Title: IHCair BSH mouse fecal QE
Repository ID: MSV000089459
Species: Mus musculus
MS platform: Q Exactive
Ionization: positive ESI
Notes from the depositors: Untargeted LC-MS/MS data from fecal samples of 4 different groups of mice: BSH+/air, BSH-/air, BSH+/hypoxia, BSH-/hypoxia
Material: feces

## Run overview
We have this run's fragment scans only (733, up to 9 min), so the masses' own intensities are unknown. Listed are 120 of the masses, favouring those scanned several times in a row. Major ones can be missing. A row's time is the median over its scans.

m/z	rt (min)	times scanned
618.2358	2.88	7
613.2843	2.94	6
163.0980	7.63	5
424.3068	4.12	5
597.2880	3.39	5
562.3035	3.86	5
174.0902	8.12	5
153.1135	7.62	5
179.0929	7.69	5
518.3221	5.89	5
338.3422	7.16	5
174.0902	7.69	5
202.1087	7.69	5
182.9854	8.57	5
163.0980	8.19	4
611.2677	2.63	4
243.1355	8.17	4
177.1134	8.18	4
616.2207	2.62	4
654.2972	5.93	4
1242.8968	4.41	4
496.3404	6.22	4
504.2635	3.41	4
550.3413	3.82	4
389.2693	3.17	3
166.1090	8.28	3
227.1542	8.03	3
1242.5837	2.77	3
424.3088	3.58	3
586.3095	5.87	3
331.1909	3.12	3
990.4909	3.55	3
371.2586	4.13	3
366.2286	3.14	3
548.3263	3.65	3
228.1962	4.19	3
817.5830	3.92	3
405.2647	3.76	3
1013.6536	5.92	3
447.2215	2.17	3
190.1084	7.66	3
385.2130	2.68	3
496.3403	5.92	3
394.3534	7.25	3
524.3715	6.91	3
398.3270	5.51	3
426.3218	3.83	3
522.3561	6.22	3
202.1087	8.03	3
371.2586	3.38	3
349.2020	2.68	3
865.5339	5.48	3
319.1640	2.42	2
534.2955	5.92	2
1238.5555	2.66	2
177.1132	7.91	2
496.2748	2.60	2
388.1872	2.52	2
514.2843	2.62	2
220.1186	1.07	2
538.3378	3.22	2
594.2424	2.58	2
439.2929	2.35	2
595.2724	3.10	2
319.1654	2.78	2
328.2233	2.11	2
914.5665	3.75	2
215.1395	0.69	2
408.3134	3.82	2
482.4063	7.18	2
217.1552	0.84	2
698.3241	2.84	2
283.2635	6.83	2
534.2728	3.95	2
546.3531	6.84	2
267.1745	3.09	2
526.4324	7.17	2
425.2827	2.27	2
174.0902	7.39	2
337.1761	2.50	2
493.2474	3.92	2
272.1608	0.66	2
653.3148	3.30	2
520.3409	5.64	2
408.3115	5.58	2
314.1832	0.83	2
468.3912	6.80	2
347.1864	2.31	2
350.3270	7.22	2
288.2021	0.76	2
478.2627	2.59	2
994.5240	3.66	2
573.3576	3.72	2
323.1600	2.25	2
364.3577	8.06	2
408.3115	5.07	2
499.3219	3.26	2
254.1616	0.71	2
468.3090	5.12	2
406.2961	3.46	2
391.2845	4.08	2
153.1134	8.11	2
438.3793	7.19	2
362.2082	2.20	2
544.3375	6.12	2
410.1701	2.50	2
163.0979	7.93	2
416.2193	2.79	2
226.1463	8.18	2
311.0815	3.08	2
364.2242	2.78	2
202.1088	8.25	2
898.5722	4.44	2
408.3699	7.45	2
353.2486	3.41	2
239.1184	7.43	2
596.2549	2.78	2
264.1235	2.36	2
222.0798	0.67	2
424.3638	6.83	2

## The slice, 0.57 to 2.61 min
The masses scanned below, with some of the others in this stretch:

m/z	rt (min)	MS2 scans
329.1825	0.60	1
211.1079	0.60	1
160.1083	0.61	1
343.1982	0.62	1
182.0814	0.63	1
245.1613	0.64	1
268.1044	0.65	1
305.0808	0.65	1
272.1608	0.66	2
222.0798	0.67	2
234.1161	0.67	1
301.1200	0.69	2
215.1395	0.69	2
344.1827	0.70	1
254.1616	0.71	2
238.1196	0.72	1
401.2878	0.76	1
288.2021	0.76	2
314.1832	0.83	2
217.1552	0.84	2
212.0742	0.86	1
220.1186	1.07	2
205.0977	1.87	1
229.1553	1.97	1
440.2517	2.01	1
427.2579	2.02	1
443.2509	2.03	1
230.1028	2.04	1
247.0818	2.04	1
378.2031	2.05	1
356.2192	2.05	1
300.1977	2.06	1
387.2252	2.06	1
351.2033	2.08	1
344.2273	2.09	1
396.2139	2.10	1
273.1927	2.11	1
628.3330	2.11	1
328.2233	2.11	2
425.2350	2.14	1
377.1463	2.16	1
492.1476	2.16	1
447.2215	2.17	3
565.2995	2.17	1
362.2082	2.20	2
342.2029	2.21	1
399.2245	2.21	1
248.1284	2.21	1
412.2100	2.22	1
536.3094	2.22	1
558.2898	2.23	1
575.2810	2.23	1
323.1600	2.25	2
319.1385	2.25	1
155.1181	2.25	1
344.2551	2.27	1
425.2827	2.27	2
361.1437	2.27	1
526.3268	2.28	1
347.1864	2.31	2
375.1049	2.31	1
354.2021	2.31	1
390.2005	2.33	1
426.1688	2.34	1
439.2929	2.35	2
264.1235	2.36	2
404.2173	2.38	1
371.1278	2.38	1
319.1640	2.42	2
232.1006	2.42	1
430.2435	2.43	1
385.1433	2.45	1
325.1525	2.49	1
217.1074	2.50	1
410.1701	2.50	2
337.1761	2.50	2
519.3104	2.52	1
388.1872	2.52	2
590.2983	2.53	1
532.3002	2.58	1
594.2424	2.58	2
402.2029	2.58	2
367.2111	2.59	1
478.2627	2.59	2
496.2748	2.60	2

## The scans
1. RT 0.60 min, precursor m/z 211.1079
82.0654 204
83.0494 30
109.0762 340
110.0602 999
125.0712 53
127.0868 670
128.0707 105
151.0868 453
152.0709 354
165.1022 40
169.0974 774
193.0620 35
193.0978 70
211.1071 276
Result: The ion is C10H15N2O3+. Possibly formed in the source. Estimated probability 0.99.
Peaks:
  211.1071 = precursor
  193.0978 = C10H13N2O2+ (loss of H2O)
  169.0974 = C8H13N2O2+ (loss of C2H2O)
  165.1022 = C9H13N2O+ (loss of CH2O2)
  152.0709 = C8H10NO2+ (loss of C2H5NO)
  151.0868 = C8H11N2O+ (loss of C2H4O2)
  128.0707 = C6H10NO2+ (loss of C4H5NO)
  127.0868 = C6H11N2O+ (loss of C4H4O2)
  125.0712 = C6H9N2O+ (loss of C4H6O2)
  110.0602 = C6H8NO+ (loss of C4H7NO2)
  109.0762 = C6H9N2+ (loss of C4H6O3)
  82.0654 = C5H8N+ (loss of C5H7NO3)

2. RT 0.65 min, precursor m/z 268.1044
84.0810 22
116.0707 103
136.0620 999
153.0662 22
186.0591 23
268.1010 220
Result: [M+H]+ of C10H13N5O4; a weak lead is Adenosine, Nc1ncnc2c1ncn2C1OC(CO)C(O)C1O or something close to it. Estimated probability 0.60.
Structure candidates for C10H13N5O4 [M+H]+, most likely first:
  Adenosine, Nc1ncnc2c1ncn2C1OC(CO)C(O)C1O (0.30)
  none of these (0.70)
Peaks:
  136.0620 = C5H6N5+ (loss of C5H8O4)
  116.0707 = C5H10NO2+ (loss of C5H4N4O2)

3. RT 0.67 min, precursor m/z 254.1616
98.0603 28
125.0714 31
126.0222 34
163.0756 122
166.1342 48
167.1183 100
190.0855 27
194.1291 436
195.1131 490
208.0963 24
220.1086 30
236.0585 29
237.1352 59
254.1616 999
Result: The ion is C11H20N5O2+. Estimated probability 0.98.
Peaks:
  254.1616 = precursor
  237.1352 = C11H17N4O2+ (loss of NH3)
  195.1131 = C10H15N2O2+ (loss of CH5N3)
  194.1291 = C10H16N3O+ (loss of CH4N2O)
  167.1183 = C9H15N2O+ (loss of C2H5N3O)
  166.1342 = C9H16N3+ (loss of C2H4N2O2)
  125.0714 = C6H9N2O+ (loss of C5H11N3O)
  98.0603 = C5H8NO+ (loss of C6H12N4O)

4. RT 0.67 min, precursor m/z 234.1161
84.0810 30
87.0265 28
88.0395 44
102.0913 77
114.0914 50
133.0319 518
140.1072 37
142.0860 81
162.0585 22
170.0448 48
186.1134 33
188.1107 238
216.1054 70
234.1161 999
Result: Likely formula C10H19NO3S ([M+H]+, ion C10H20NO3S+). Estimated probability 0.95.
Peaks:
  234.1161 = precursor
  216.1054 = C10H18NO2S+ (loss of H2O)
  188.1107 = C9H18NOS+ (loss of CH2O2)
  186.1134 = C9H16NO3+ (loss of CH4S)
  162.0585 = C6H12NO2S+ (loss of C4H8O)
  142.0860 = C7H12NO2+ (loss of C3H8OS)
  140.1072 = C8H14NO+ (loss of C2H6O2S)
  133.0319 = C5H9O2S+ (loss of C5H11NO)
  114.0914 = C6H12NO+ (loss of C4H8O2S)
  102.0913 = C5H12NO+ (loss of C5H8O2S)
  88.0395 = C3H6NO2+ (loss of C7H14OS)
  87.0265 = C4H7S+ (loss of C6H13NO3)
  84.0810 = C5H10N+ (loss of C5H10O3S)

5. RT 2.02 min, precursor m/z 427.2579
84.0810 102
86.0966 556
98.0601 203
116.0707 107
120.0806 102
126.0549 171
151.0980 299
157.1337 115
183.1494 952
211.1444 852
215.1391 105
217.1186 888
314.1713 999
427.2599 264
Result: Likely formula C20H34N4O6 ([M+H]+, ion C20H35N4O6+). Estimated probability 0.97.
Structure candidates for C20H34N4O6 [M+H]+, most likely first:
  CC(C)CC(N)C(=O)N1CCCC1C(=O)N1CCCC1C(=O)NC(C(=O)O)C(C)O (in silico) (0.12)
  CCC(C)C(N)C(=O)N1CCCC1C(=O)N1CCCC1C(=O)NC(C(=O)O)C(C)O (in silico) (0.08)
  none of these (0.80)
Peaks:
  427.2599 = precursor
  314.1713 = C14H24N3O5+ (loss of C6H11NO)
  217.1186 = C9H17N2O4+
  215.1391 = C10H19N2O3+
  211.1444 = C11H19N2O2+
  183.1494 = C10H19N2O+
  157.1337 = C8H17N2O+
  151.0980 = C7H11N4+
  126.0549 = C6H8NO2+
  120.0806 = C8H10N+
  116.0707 = C5H10NO2+
  98.0601 = C5H8NO+
  86.0966 = C5H12N+
  84.0810 = C5H10N+

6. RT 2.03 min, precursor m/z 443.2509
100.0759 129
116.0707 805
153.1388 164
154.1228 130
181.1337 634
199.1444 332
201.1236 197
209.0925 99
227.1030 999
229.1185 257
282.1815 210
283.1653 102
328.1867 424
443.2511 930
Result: Likely formula C20H34N4O7 ([M+H]+, ion C20H35N4O7+). Estimated probability 0.82. Likely class: Carboxylic acids and derivatives.
Peaks:
  443.2511 = precursor
  328.1867 = C15H26N3O5+ (loss of C5H9NO2)
  283.1653 = C14H23N2O4+ (loss of C6H12N2O3)
  282.1815 = C14H24N3O3+ (loss of C6H11NO4)
  229.1185 = C10H17N2O4+
  227.1030 = C10H15N2O4+
  209.0925 = C10H13N2O3+
  201.1236 = C9H17N2O3+
  199.1444 = C10H19N2O2+
  181.1337 = C10H17N2O+
  154.1228 = C9H16NO+
  153.1388 = C9H17N2+
  116.0707 = C5H10NO2+
  100.0759 = C5H10NO+

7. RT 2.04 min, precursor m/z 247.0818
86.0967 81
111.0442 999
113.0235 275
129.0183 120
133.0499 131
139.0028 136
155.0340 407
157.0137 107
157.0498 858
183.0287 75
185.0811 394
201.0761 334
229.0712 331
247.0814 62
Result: Tentative composition C10H15O7+. Estimated probability 0.54.
Peaks:
  247.0814 = precursor
  229.0712 = C10H13O6+ (loss of H2O)
  201.0761 = C9H13O5+ (loss of CH2O2)
  185.0811 = C9H13O4+ (loss of CH2O3)
  183.0287 = C8H7O5+
  157.0498 = C7H9O4+ (loss of C3H6O3)
  157.0137 = C6H5O5+ (loss of C4H10O2)
  155.0340 = C7H7O4+ (loss of C3H8O3)
  133.0499 = C5H9O4+ (loss of C5H6O3)
  129.0183 = C5H5O4+ (loss of C5H10O3)
  113.0235 = C5H5O3+ (loss of C5H10O4)
  111.0442 = C6H7O2+ (loss of C4H8O5)

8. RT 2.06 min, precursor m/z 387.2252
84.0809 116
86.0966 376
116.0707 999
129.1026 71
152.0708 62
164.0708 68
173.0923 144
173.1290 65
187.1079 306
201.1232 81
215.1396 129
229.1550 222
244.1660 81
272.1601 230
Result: Likely formula C17H30N4O6 ([M+H]+, ion C17H31N4O6+). Estimated probability 0.81.
Peaks:
  272.1601 = C12H22N3O4+ (loss of C5H9NO2)
  244.1660 = C11H22N3O3+ (loss of C6H9NO3)
  229.1550 = C11H21N2O3+ (loss of C6H10N2O3)
  215.1396 = C10H19N2O3+ (loss of C7H12N2O3)
  201.1232 = C9H17N2O3+ (loss of C8H14N2O3)
  187.1079 = C8H15N2O3+
  173.1290 = C8H17N2O2+
  173.0923 = C7H13N2O3+
  164.0708 = C9H10NO2+
  152.0708 = C8H10NO2+
  129.1026 = C6H13N2O+
  116.0707 = C5H10NO2+
  86.0966 = C5H12N+
  84.0809 = C5H10N+

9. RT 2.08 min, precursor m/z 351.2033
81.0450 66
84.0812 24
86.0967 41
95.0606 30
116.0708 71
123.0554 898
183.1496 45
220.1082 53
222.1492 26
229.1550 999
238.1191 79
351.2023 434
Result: Likely formula C17H26N4O4 ([M+H]+, ion C17H27N4O4+). Estimated probability 0.95.
Peaks:
  351.2023 = precursor
  238.1191 = C11H16N3O3+ (loss of C6H11NO)
  229.1550 = C11H21N2O3+ (loss of C6H6N2O)
  220.1082 = C11H14N3O2+ (loss of C6H13NO2)
  183.1496 = C10H19N2O+ (loss of C7H8N2O3)
  123.0554 = C6H7N2O+
  116.0708 = C5H10NO2+
  86.0967 = C5H12N+
  81.0450 = C4H5N2+

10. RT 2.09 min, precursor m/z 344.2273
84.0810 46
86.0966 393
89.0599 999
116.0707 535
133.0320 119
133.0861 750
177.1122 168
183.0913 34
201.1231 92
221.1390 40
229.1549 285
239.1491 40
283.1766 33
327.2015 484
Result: The ion is C14H34NO8+. Estimated probability 1.00. Likely class: Organooxygen compounds.
Peaks:
  327.2015 = C14H31O8+ (loss of NH3)
  239.1491 = C10H23O6+ (loss of C4H11NO2)
  177.1122 = C8H17O4+
  133.0861 = C6H13O3+
  89.0599 = C4H9O2+

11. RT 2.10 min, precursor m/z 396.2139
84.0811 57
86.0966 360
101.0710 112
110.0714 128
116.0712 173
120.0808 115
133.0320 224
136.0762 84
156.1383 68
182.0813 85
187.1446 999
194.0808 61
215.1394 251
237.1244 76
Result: Likely formula C19H29N3O6 ([M+H]+, ion C19H30N3O6+). Estimated probability 0.94.
Structure candidates for C19H29N3O6 [M+H]+, most likely first:
  Thr-Leu-Tyr, CC(C)CC(NC(=O)C(N)C(C)O)C(=O)NC(Cc1ccc(O)cc1)C(=O)O (0.27)
  Thr-Ile-Tyr, CCC(C)C(NC(=O)C(N)C(C)O)C(=O)NC(Cc1ccc(O)cc1)C(=O)O (0.11)
  none of these (0.62)
Peaks:
  237.1244 = C12H17N2O3+ (loss of C7H13NO3)
  215.1394 = C10H19N2O3+ (loss of C9H11NO3)
  194.0808 = C10H12NO3+
  187.1446 = C9H19N2O2+
  182.0813 = C9H12NO3+
  156.1383 = C9H18NO+
  136.0762 = C8H10NO+
  120.0808 = C8H10N+
  116.0712 = C5H10NO2+
  110.0714 = C5H8N3+
  101.0710 = C4H9N2O+
  86.0966 = C5H12N+
  84.0811 = C5H10N+

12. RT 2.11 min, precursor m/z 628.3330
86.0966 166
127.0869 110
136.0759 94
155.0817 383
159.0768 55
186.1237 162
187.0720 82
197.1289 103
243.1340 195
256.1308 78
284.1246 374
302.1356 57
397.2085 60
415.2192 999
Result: Likely formula C27H45N7O10 ([M+H]+, ion C27H46N7O10+). Estimated probability 0.96.
Structure candidates for C27H45N7O10 [M+H]+, most likely first:
  CCC(C)C(NC(=O)C(CCC(=O)O)NC(=O)CNC(=O)C1CCCN1C(=O)C(NC(=O)C(N)CC(N)=O)C(C)C)C(=O)O (in silico) (0.08)
  CC(C)CC(NC(=O)C(CCC(=O)O)NC(=O)CNC(=O)C1CCCN1C(=O)C(NC(=O)C(N)CC(N)=O)C(C)C)C(=O)O (in silico) (0.03)
  none of these (0.89)
Peaks:
  415.2192 = C18H31N4O7+
  243.1340 = C11H19N2O4+
  197.1289 = C10H17N2O2+
  186.1237 = C8H16N3O2+
  159.0768 = C6H11N2O3+
  155.0817 = C7H11N2O2+
  136.0759 = C8H10NO+
  127.0869 = C6H11N2O+
  86.0966 = C5H12N+

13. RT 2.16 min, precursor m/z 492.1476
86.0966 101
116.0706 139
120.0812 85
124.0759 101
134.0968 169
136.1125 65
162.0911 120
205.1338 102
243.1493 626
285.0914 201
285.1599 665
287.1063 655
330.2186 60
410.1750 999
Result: Candidate ion formulas, none certain: C19H30N3O8S2+, score 0.14. Fragments with one fitting formula: 136.1125 C9H14N+, 134.0968 C9H12N+, 124.0759 C7H10NO+, 120.0812 C8H10N+, 116.0706 C5H10NO2+, 86.0966 C5H12N+.

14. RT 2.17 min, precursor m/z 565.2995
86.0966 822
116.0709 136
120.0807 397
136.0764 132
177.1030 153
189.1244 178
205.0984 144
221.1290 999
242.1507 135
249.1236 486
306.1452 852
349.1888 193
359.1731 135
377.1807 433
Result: Likely formula C26H40N6O8 ([M+H]+, ion C26H41N6O8+). Estimated probability 0.92. Likely class: Polypeptides.
Peaks:
  377.1807 = C18H25N4O5+ (loss of C8H16N2O3)
  306.1452 = C15H20N3O4+
  249.1236 = C13H17N2O3+
  242.1507 = C11H20N3O3+
  221.1290 = C12H17N2O2+
  205.0984 = C11H13N2O2+
  189.1244 = C8H17N2O3+
  177.1030 = C10H13N2O+
  136.0764 = C8H10NO+
  120.0807 = C8H10N+
  116.0709 = C5H10NO2+
  86.0966 = C5H12N+

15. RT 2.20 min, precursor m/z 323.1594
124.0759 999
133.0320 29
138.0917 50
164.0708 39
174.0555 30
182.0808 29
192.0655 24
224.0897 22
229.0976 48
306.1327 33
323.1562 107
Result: The ion is C16H23N2O5+. Estimated probability 0.98.
Peaks:
  229.0976 = C13H13N2O2+
  138.0917 = C8H12NO+ (loss of C8H11NO4)
  124.0759 = C7H10NO+ (loss of C9H13NO4)

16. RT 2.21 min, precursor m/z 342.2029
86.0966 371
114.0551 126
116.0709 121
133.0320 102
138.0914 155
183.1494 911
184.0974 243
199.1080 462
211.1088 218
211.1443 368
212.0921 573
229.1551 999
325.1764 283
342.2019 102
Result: Likely formula C16H27N3O5 ([M+H]+, ion C16H28N3O5+). Estimated probability 0.99.
Peaks:
  342.2019 = precursor
  325.1764 = C16H25N2O5+ (loss of NH3)
  229.1551 = C11H21N2O3+ (loss of C5H7NO2)
  212.0921 = C10H14NO4+ (loss of C6H14N2O)
  211.1443 = C11H19N2O2+ (loss of C5H9NO3)
  211.1088 = C10H15N2O3+ (loss of C6H13NO2)
  199.1080 = C9H15N2O3+ (loss of C7H13NO2)
  184.0974 = C9H14NO3+ (loss of C7H14N2O2)
  183.1494 = C10H19N2O+ (loss of C6H9NO4)
  138.0914 = C8H12NO+
  116.0709 = C5H10NO2+
  114.0551 = C5H8NO2+
  86.0966 = C5H12N+

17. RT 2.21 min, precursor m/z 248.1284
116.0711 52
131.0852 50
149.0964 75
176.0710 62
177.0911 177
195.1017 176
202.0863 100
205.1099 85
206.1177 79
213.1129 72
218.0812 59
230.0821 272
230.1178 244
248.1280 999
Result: The ion is C14H18NO3+. Estimated probability 0.97.
Structure candidates for C14H17NO3 [M+H]+, most likely first:
  COc1cc2c(cc1OC)C(=CC(C)=O)NCC2 (0.11)
  none of these (0.89)
Peaks:
  248.1280 = precursor
  230.1178 = C14H16NO2+ (loss of H2O)
  218.0812 = C12H12NO3+ (loss of C2H6)
  206.1177 = C12H16NO2+ (loss of C2H2O)
  205.1099 = C12H15NO2+•
  202.0863 = C12H12NO2+ (loss of C2H6O)
  195.1017 = C11H15O3+ (loss of C3H3N)
  177.0911 = C11H13O2+ (loss of C3H5NO)
  176.0710 = C10H10NO2+ (loss of C4H8O)
  149.0964 = C10H13O+ (loss of C4H5NO2)
  131.0852 = C10H11+ (loss of C4H7NO3)
  116.0711 = C5H10NO2+ (loss of C9H8O)

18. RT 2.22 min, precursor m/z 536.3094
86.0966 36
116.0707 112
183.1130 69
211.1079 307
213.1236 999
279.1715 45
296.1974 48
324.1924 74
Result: Tentative composition C26H42N5O7+. Another ion of the same compound would help confirm this. Estimated probability 0.53.
Peaks:
  324.1924 = C16H26N3O4+
  296.1974 = C15H26N3O3+
  279.1715 = C15H23N2O3+
  213.1236 = C10H17N2O3+
  211.1079 = C10H15N2O3+
  183.1130 = C9H15N2O2+
  116.0707 = C5H10NO2+

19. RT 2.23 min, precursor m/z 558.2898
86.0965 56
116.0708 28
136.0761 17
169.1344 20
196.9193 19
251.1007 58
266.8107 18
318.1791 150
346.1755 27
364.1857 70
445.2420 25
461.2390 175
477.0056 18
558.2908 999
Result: Tentative composition C26H41N5NaO7+. Another ion of the same compound would help confirm this. Estimated probability 0.87.
Peaks:
  558.2908 = precursor
  445.2420 = C21H34N4NaO5+ (loss of C5H7NO2)
  251.1007 = C10H16N2NaO4+
  169.1344 = C9H17N2O+
  136.0761 = C8H10NO+
  116.0708 = C5H10NO2+
  86.0965 = C5H12N+

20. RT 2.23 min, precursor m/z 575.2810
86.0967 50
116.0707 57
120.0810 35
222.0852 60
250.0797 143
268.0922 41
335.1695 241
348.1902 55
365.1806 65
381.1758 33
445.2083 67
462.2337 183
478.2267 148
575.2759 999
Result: Candidate ion formulas, none certain: C26H43N2O12+, score 0.16. Fragments with one fitting formula: 120.0810 C8H10N+, 116.0707 C5H10NO2+, 86.0967 C5H12N+.

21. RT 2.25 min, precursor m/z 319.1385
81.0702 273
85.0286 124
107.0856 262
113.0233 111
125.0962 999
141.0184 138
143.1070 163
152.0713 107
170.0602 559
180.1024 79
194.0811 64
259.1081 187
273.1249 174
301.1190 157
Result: The ion is C14H23O8+. This scan alone may not settle the call. Estimated probability 0.95.
Peaks:
  143.1070 = C8H15O2+ (loss of C6H8O6)
  141.0184 = C6H5O4+ (loss of C8H18O4)
  125.0962 = C8H13O+ (loss of C6H10O7)
  113.0233 = C5H5O3+
  107.0856 = C8H11+
  85.0286 = C4H5O2+
  81.0702 = C6H9+

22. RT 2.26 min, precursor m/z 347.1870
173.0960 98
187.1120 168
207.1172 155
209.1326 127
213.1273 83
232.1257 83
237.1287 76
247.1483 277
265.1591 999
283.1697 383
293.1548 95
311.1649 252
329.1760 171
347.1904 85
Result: Tentative composition C20H27O5+. Estimated probability 0.88.
Peaks:
  329.1760 = C20H25O4+ (loss of H2O)
  311.1649 = C20H23O3+ (loss of 2 H2O)
  293.1548 = C20H21O2+ (loss of 3 H2O)
  283.1697 = C19H23O2+ (loss of CH2O2 + H2O)
  265.1591 = C19H21O+
  247.1483 = C19H19+
  237.1287 = C17H17O+
  213.1273 = C15H17O+ (loss of C5H10O4)
  209.1326 = C16H17+ (loss of C4H10O5)
  187.1120 = C13H15O+ (loss of C7H12O4)
  173.0960 = C12H13O+ (loss of C8H14O4)

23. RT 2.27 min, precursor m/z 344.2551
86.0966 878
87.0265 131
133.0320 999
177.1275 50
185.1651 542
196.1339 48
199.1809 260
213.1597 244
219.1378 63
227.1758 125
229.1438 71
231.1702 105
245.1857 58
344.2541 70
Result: Likely formula C17H33N3O4 ([M+H]+, ion C17H34N3O4+). Estimated probability 0.92. Likely class: Polypeptides.
Peaks:
  344.2541 = precursor
  245.1857 = C12H25N2O3+ (loss of C5H9NO)
  231.1702 = C11H23N2O3+ (loss of C6H11NO)
  229.1438 = C12H21O4+ (loss of C5H13N3)
  227.1758 = C12H23N2O2+ (loss of C5H11NO2)
  219.1378 = C14H19O2+
  213.1597 = C11H21N2O2+ (loss of C6H13NO2)
  199.1809 = C11H23N2O+ (loss of C6H11NO3)
  196.1339 = C11H18NO2+ (loss of C6H16N2O2)
  185.1651 = C10H21N2O+ (loss of C7H13NO3)
  177.1275 = C12H17O+
  86.0966 = C5H12N+

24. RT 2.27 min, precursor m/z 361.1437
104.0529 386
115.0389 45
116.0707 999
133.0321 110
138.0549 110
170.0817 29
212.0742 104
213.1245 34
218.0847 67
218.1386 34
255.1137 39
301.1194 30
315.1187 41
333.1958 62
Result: Candidate ion formulas, none certain: C15H25N2O6S+, score 0.27. Fragments with one fitting formula: 116.0707 C5H10NO2+.

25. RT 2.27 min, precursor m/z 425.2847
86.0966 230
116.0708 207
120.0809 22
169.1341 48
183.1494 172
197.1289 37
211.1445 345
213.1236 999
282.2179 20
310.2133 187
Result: Candidate ion formulas, none certain: C23H41N2O3S+, score 0.13. Fragments with one fitting formula: 116.0708 C5H10NO2+, 86.0966 C5H12N+.

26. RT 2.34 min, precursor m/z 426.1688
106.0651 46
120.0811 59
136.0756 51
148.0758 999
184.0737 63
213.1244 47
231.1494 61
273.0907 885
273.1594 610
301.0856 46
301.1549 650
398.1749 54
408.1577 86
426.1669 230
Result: Candidate ion formulas, none certain: C19H28N3O6S+, score 0.25. Fragments with one fitting formula: 120.0811 C8H10N+.

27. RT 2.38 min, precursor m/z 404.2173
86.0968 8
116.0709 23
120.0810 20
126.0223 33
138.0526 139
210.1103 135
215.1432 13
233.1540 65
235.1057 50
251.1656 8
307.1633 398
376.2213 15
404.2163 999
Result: Likely formula C19H31N3O5 ([M+Na]+, ion C19H31N3NaO5+). Estimated probability 0.90.
Peaks:
  404.2163 = precursor
  307.1633 = C14H24N2NaO4+ (loss of C5H7NO)
  235.1057 = C10H16N2NaO3+ (loss of C9H15NO2)
  233.1540 = C15H21O2+ (loss of C4H10N3NaO3)
  210.1103 = C9H17NNaO3+ (loss of C10H14N2O2)
  138.0526 = C5H9NNaO2+
  120.0810 = C8H10N+
  116.0709 = C5H10NO2+

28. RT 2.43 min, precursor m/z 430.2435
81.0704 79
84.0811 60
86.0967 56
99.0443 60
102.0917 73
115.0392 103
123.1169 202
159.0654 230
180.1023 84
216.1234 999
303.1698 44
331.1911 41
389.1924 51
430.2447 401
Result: Likely COC(=O)CCC(=O)OCCN1C(C)(C)CC(OC(=O)CCC(=O)OC)CC1(C)C (C21H35NO8, [M+H]+). Estimated probability 0.76. Likely class: Carboxylic acids and derivatives.
Structure candidates for C21H35NO8 [M+H]+, most likely first:
  COC(=O)CCC(=O)OCCN1C(C)(C)CC(OC(=O)CCC(=O)OC)CC1(C)C (0.76)
  none of these (0.24)
Peaks:
  430.2447 = precursor
  331.1911 = C20H27O4+
  216.1234 = C10H18NO4+
  180.1023 = C10H14NO2+
  159.0654 = C7H11O4+ (piece *CCOC(=O)CCC(=O)OC)
  123.1169 = C9H15+
  115.0392 = C5H7O3+ (piece *C(=O)CCC(=O)OC)
  102.0917 = C5H12NO+
  99.0443 = C5H7O2+
  86.0967 = C5H12N+
  84.0811 = C5H10N+ tetrahydropyridinium (piperidine type)
  81.0704 = C6H9+

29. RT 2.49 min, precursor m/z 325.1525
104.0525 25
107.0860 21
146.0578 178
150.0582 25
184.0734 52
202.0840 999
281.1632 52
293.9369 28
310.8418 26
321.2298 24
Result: Likely formula C17H22N2O3 ([M+Na]+, ion C17H22N2NaO3+). Estimated probability 0.72.
Peaks:
  281.1632 = C16H22N2NaO+ (loss of CO2)
  202.0840 = C10H13NNaO2+ (loss of C7H9NO)
  146.0578 = C7H9NNaO+ (loss of C10H13NO2)

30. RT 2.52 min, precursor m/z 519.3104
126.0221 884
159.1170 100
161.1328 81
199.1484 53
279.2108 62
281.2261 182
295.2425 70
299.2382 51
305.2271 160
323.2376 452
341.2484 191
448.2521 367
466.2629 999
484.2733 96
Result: Likely formula C25H43NO7S ([M+NH4]+, ion C25H47N2O7S+). Estimated probability 0.97.
Structure candidates for C25H43NO7S [M+NH4]+, most likely first:
  CC(CC(=O)NCCS(=O)(=O)O)C1CCC2C3C(O)CC4CC(O)CCC4(C)C3CC(O)C12C (0.16)
  CC(CC(=O)NCCS(=O)(=O)O)C1CCC2C3C(O)C(O)C4CC(O)CCC4(C)C3CCC12C (in silico) (0.12)
  CC12CCC(O)CC1CC(O)C1C2CC(O)C2(C)C(CCCC(=O)NCCS(=O)(=O)O)CCC12 (0.04)
  none of these (0.68)
Peaks:
  484.2733 = C25H42NO6S+ (loss of H2O + NH3)
  466.2629 = C25H40NO5S+ (loss of 2 H2O + NH3)
  448.2521 = C25H38NO4S+
  341.2484 = C23H33O2+
  295.2425 = C22H31+
  281.2261 = C21H29+
  199.1484 = C15H19+
  161.1328 = C12H17+
  159.1170 = C12H15+
  126.0221 = C2H8NO3S+

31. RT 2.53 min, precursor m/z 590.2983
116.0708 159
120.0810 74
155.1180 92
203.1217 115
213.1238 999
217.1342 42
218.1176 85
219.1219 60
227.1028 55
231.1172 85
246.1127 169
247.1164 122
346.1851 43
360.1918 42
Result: Likely formula C29H43N5O6S ([M+H]+, ion C29H44N5O6S+). Estimated probability 0.95.
Structure candidates for C29H43N5O6S [M+H]+, most likely first:
  CSCCC(NC(=O)C(N)C(C)C)C(=O)NC(Cc1ccccc1)C(=O)N1CCCC1C(=O)N1CCCC1C(=O)O (in silico) (0.20)
  none of these (0.80)
Peaks:
  246.1127 = C14H16NO3+
  227.1028 = C10H15N2O4+
  218.1176 = C13H16NO2+
  217.1342 = C13H17N2O+
  213.1238 = C10H17N2O3+
  203.1217 = C9H19N2OS+
  155.1180 = C8H15N2O+
  120.0810 = C8H10N+
  116.0708 = C5H10NO2+

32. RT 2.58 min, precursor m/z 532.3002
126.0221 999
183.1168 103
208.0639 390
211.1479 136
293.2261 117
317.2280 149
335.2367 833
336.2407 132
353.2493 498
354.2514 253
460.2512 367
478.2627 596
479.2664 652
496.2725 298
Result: No annotation.

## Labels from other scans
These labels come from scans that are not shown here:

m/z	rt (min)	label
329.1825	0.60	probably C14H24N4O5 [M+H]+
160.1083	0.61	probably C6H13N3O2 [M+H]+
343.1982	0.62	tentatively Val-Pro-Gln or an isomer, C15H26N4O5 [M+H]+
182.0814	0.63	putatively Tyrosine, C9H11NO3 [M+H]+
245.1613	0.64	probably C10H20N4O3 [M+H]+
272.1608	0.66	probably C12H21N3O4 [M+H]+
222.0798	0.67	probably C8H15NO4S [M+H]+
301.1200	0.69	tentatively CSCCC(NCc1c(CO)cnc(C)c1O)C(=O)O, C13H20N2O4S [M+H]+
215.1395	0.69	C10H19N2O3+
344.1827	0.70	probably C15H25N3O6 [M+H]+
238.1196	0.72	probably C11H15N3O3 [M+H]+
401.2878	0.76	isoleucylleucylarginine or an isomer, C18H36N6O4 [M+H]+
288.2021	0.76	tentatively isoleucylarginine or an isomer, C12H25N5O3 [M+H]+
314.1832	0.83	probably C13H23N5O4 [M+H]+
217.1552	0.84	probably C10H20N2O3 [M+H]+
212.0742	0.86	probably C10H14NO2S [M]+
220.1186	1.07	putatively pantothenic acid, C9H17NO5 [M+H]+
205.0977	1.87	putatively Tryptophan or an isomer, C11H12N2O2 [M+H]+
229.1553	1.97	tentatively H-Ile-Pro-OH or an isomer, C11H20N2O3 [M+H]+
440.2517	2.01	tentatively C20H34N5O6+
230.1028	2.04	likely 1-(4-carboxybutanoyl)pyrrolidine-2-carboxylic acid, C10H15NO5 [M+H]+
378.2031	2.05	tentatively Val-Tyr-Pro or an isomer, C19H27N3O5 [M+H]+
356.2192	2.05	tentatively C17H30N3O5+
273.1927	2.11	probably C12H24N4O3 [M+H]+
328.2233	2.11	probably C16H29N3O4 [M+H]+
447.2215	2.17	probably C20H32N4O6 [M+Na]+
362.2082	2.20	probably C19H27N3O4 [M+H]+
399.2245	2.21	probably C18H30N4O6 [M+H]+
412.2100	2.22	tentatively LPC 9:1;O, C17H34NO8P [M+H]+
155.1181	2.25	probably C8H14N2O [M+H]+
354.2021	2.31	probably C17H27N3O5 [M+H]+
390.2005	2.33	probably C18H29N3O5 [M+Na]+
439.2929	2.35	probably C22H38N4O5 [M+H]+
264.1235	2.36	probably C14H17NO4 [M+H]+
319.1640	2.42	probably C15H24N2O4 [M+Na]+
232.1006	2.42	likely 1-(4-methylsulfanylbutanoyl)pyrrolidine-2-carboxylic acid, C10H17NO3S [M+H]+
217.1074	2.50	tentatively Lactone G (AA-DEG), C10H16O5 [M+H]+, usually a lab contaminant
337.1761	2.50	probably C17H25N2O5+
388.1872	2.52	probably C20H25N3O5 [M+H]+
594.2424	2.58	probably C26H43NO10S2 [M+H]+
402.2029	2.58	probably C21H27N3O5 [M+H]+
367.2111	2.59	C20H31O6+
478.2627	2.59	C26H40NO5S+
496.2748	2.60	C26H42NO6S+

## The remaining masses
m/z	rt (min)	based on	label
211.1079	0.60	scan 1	C10H15N2O3+
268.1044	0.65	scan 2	tentatively Adenosine or an isomer, C10H13N5O4 [M+H]+
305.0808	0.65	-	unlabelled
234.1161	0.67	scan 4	probably C10H19NO3S [M+H]+
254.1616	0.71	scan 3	C11H20N5O2+
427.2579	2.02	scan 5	probably C20H34N4O6 [M+H]+
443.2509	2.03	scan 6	probably C20H34N4O7 [M+H]+
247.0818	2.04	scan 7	tentatively C10H15O7+
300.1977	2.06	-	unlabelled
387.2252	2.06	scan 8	probably C17H30N4O6 [M+H]+
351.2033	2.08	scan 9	probably C17H26N4O4 [M+H]+
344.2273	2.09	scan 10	C14H34NO8+
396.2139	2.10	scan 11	probably C19H29N3O6 [M+H]+
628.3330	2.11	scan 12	probably C27H45N7O10 [M+H]+
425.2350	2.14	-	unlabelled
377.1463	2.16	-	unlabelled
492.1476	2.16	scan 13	unlabelled
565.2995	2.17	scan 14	probably C26H40N6O8 [M+H]+
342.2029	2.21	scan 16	probably C16H27N3O5 [M+H]+
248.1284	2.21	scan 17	C14H18NO3+
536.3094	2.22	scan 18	tentatively C26H42N5O7+
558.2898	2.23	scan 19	tentatively C26H41N5NaO7+
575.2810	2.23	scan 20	unlabelled
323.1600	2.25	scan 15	C16H23N2O5+
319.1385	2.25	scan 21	probably C14H23O8+
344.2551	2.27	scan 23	probably C17H33N3O4 [M+H]+
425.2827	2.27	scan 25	unlabelled
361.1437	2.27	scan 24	unlabelled
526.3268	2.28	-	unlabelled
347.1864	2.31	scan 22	tentatively C20H27O5+
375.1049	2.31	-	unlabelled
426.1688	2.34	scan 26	unlabelled
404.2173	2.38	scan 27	probably C19H31N3O5 [M+Na]+
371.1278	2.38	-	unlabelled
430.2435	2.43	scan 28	likely COC(=O)CCC(=O)OCCN1C(C)(C)CC(OC(=O)CCC(=O)OC)CC1(C)C, C21H35NO8 [M+H]+, usually a lab contaminant
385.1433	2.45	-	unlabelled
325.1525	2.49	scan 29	probably C17H22N2O3 [M+Na]+
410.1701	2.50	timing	probably [M+Na]+ of the molecule that gives 388.1872 (C20H25N3O5)
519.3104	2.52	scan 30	probably C25H43NO7S [M+NH4]+
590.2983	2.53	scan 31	probably C29H43N5O6S [M+H]+
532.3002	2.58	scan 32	unlabelled

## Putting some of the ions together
- At 2.52 min, 2 masses probably come from one molecule, C20H25N3O5: 388.1872 [M+H]+ and 410.1701 [M+Na]+.